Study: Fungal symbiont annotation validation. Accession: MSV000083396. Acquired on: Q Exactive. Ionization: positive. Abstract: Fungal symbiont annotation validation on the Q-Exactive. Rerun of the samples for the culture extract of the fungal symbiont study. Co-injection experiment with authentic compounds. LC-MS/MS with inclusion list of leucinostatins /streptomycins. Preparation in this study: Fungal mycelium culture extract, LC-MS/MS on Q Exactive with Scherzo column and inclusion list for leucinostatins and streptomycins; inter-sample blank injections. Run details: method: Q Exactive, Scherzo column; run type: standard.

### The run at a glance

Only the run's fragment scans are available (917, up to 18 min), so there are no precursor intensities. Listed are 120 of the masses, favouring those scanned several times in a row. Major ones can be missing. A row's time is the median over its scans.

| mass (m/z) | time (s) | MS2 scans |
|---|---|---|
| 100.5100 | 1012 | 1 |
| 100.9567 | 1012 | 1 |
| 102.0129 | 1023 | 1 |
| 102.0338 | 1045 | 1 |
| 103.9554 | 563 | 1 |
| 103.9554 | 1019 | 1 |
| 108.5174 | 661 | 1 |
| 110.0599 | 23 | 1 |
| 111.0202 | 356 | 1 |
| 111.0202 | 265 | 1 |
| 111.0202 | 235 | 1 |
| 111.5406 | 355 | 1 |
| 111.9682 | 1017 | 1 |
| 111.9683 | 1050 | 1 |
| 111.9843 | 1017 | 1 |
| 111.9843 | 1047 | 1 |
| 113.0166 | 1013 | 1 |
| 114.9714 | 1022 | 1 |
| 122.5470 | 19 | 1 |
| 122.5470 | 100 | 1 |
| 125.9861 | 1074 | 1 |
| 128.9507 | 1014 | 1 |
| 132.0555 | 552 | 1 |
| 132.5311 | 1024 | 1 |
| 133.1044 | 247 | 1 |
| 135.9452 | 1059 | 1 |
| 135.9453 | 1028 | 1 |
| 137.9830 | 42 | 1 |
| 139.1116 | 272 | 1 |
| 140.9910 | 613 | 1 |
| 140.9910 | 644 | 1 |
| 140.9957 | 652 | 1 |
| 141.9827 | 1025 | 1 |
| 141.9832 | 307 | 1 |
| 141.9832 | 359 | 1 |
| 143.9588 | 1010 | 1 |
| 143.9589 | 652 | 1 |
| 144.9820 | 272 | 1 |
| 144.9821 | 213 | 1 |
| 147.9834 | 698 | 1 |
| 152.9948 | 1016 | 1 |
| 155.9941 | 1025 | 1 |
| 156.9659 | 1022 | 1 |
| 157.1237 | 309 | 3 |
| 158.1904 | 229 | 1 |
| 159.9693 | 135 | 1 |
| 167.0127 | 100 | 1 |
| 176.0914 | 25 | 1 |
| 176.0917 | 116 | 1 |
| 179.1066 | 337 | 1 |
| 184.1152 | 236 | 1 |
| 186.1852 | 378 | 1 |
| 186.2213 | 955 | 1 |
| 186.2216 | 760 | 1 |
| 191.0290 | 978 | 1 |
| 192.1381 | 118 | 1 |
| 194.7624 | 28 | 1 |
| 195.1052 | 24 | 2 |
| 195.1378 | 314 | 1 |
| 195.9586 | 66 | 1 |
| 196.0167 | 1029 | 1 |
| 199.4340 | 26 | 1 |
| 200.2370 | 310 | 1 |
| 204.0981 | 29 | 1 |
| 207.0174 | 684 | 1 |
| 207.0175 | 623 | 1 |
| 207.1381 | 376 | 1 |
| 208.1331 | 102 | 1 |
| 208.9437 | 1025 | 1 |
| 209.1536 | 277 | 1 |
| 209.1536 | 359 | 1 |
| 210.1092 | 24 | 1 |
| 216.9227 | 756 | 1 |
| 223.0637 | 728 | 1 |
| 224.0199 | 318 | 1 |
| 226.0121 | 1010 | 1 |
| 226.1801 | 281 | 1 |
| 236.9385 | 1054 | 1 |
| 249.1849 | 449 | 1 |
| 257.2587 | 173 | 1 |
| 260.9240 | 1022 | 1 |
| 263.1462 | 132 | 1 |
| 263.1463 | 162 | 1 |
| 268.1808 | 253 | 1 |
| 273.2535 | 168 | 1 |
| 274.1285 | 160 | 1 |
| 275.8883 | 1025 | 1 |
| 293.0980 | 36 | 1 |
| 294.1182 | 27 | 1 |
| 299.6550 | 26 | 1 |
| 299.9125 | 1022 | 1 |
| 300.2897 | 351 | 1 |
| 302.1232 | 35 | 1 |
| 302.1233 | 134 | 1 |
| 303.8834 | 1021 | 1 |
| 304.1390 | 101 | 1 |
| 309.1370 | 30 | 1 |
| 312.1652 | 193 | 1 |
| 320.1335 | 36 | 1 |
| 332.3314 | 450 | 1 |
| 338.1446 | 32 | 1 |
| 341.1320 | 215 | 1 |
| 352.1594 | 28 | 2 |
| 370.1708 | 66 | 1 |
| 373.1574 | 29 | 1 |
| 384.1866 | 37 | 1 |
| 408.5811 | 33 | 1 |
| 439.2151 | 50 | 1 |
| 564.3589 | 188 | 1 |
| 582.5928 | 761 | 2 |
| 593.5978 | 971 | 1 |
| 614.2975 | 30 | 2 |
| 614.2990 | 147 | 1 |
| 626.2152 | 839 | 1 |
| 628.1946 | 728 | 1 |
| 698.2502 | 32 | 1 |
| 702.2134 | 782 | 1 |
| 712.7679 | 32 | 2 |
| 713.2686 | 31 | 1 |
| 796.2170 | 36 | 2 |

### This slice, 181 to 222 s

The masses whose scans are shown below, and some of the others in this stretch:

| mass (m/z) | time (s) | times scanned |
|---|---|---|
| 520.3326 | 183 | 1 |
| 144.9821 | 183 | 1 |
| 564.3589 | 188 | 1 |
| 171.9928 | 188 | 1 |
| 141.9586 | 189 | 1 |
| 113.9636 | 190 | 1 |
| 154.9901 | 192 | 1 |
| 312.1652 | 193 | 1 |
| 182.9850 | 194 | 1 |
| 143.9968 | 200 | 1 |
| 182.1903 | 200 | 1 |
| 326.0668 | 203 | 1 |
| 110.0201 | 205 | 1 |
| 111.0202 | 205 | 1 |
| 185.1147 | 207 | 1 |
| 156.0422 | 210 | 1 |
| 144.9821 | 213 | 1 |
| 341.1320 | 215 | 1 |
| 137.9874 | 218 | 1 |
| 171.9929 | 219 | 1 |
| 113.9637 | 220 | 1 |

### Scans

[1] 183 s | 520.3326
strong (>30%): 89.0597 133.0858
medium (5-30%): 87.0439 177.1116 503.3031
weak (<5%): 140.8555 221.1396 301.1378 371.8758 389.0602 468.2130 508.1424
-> [M+NH4]+, C22H46O12, C(COCCOCCO)OCCOCCOCCOCCOCCOCCOCCOCCO, undecaethylene glycol [level 2]. Belongs to Organooxygen compounds.
Annotated peaks: 177.1116 = C8H17O4+ (*CCOCCOCCOCCO); 133.0858 = C6H13O3+ (*CCOCCOCCO); 89.0597 = C4H9O2+ (*CCOCCO); 87.0439 = C4H7O2+

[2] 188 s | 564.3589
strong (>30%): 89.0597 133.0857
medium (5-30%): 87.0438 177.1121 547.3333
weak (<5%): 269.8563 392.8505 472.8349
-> Formula C24H50O13, ion [M+NH4]+. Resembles dodecaethylene glycol (C(COCCOCCOCCOCCOCCOCCOCCO)OCCOCCOCCOCCO) but not peak for peak; possibly an isomer. (Organic oxygen compounds / Organooxygen compounds).
Annotated peaks: 547.3333 = C24H51O13+ (NH3 lost); 177.1121 = C8H17O4+; 133.0857 = C6H13O3+; 89.0597 = C4H9O2+; 87.0438 = C4H7O2+

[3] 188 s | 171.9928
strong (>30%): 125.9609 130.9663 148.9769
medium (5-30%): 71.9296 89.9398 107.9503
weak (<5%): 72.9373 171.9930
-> Likely inorganic or metal-containing ion. (p = 0.80)

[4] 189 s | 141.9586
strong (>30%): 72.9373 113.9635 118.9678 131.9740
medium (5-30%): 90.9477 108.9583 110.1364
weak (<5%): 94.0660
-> Likely inorganic or metal-containing ion. (p = 0.80)

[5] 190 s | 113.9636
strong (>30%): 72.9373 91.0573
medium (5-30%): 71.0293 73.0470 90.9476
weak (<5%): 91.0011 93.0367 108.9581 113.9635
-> Reads as iron adduct ion (FeC2H4NO+). This scan alone may not settle the call. (p = 0.95)

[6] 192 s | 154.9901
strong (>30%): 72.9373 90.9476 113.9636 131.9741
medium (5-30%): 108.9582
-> Likely inorganic or metal-containing ion. (p = 0.80)

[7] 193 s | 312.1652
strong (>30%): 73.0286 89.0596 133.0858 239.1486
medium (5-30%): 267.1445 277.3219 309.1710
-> Likely formula C12H22O8 ([M+NH4]+, ion C12H26NO8+). (p = 0.80).
Annotated peaks: 267.1445 = C11H23O7+ (CH3NO lost); 239.1486 = C10H23O6+ (C2H3NO2 lost); 133.0858 = C6H13O3+; 89.0596 = C4H9O2+; 73.0286 = C3H5O2+
Structure candidates for C12H22O8 [M+NH4]+, most likely first: O=COCCOCCOCCOCCOCCOC=O (in silico), p=16%; O=C(O)CCOCCOCCOCCOCCC(=O)O, p=5%; not listed, p=79%

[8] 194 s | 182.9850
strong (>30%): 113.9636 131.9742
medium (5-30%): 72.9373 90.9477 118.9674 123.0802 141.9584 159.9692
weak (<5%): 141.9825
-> Likely inorganic or metal-containing ion. (p = 0.80)

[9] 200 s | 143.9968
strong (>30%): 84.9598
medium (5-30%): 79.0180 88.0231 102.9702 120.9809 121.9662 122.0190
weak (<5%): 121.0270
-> Likely inorganic or metal-containing ion. (p = 0.80)

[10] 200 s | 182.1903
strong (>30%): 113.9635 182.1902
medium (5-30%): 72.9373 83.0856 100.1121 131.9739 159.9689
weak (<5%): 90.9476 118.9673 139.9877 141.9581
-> The ion is C12H24N+.

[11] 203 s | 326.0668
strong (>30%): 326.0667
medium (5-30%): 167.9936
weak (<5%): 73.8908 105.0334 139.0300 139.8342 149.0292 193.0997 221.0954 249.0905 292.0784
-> Neutral losses: H2S to 292.0784. Formula candidates: C18H16NOS2+, score 0.13.

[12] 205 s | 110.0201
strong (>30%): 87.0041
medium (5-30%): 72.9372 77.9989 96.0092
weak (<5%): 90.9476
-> Likely inorganic or metal-containing ion. (p = 0.92)

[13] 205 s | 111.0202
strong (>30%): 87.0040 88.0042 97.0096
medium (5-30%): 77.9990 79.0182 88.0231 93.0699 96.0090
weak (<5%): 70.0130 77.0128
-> No annotation.

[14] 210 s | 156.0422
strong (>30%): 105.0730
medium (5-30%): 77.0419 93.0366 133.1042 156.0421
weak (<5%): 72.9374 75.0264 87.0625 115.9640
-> Likely inorganic or metal-containing ion. This scan alone may not settle the call. (p = 0.78)

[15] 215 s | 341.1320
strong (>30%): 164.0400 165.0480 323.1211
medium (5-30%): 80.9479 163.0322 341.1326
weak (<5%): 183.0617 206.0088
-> Ion formula probably C19H21N2O2S+. (p = 0.56).
Annotated peaks: 341.1326 = C19H21N2O2S+ (precursor); 323.1211 = C19H19N2OS+ (H2O lost); 165.0480 = C8H9N2S+; 164.0400 = C8H8N2S+•; 163.0322 = C8H7N2S+

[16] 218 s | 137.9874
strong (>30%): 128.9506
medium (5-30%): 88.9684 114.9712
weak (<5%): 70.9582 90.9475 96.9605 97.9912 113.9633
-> Likely inorganic or metal-containing ion. (p = 0.80)

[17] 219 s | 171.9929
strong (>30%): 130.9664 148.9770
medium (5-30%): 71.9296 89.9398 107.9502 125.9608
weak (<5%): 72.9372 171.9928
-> Likely inorganic or metal-containing ion. (p = 0.80)

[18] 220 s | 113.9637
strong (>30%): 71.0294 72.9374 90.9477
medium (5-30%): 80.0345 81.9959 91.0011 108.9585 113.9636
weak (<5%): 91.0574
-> Reads as iron adduct ion (FeC2H4NO+). (p = 0.97)

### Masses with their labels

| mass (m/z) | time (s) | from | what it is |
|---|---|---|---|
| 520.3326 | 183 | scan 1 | putatively undecaethylene glycol, C22H46O12 [M+NH4]+, usually a lab contaminant |
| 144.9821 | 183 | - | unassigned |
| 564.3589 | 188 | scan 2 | tentatively dodecaethylene glycol or an isomer, C24H50O13 [M+NH4]+, usually a lab contaminant |
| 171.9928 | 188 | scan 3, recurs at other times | probably an inorganic or metal-containing ion (perhaps background, or a peak's tail) |
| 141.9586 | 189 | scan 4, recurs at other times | probably an inorganic or metal-containing ion (perhaps background, or a peak's tail) |
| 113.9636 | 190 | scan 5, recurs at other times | probably an iron adduct ion (perhaps background, or a peak's tail) |
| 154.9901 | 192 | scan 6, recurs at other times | probably an inorganic or metal-containing ion (perhaps background, or a peak's tail) |
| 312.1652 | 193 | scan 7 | probably C12H22O8 [M+NH4]+ |
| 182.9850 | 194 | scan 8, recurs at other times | probably an inorganic or metal-containing ion (perhaps background, or a peak's tail) |
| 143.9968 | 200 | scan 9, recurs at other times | probably an inorganic or metal-containing ion (perhaps background, or a peak's tail) |
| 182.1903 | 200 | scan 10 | probably C12H24N+ |
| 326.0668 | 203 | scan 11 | unassigned |
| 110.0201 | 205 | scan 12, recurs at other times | probably an inorganic or metal-containing ion (perhaps background, or a peak's tail) |
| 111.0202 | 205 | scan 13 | unassigned |
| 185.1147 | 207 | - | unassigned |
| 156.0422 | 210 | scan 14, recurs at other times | probably an inorganic or metal-containing ion (perhaps background, or a peak's tail) |
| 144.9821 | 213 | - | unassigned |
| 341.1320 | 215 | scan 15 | tentatively C19H21N2O2S+ |
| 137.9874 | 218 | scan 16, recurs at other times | probably an inorganic or metal-containing ion (perhaps background, or a peak's tail) |
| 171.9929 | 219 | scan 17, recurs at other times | probably an inorganic or metal-containing ion (perhaps background, or a peak's tail) |
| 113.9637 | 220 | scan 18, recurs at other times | probably an iron adduct ion (perhaps background, or a peak's tail) |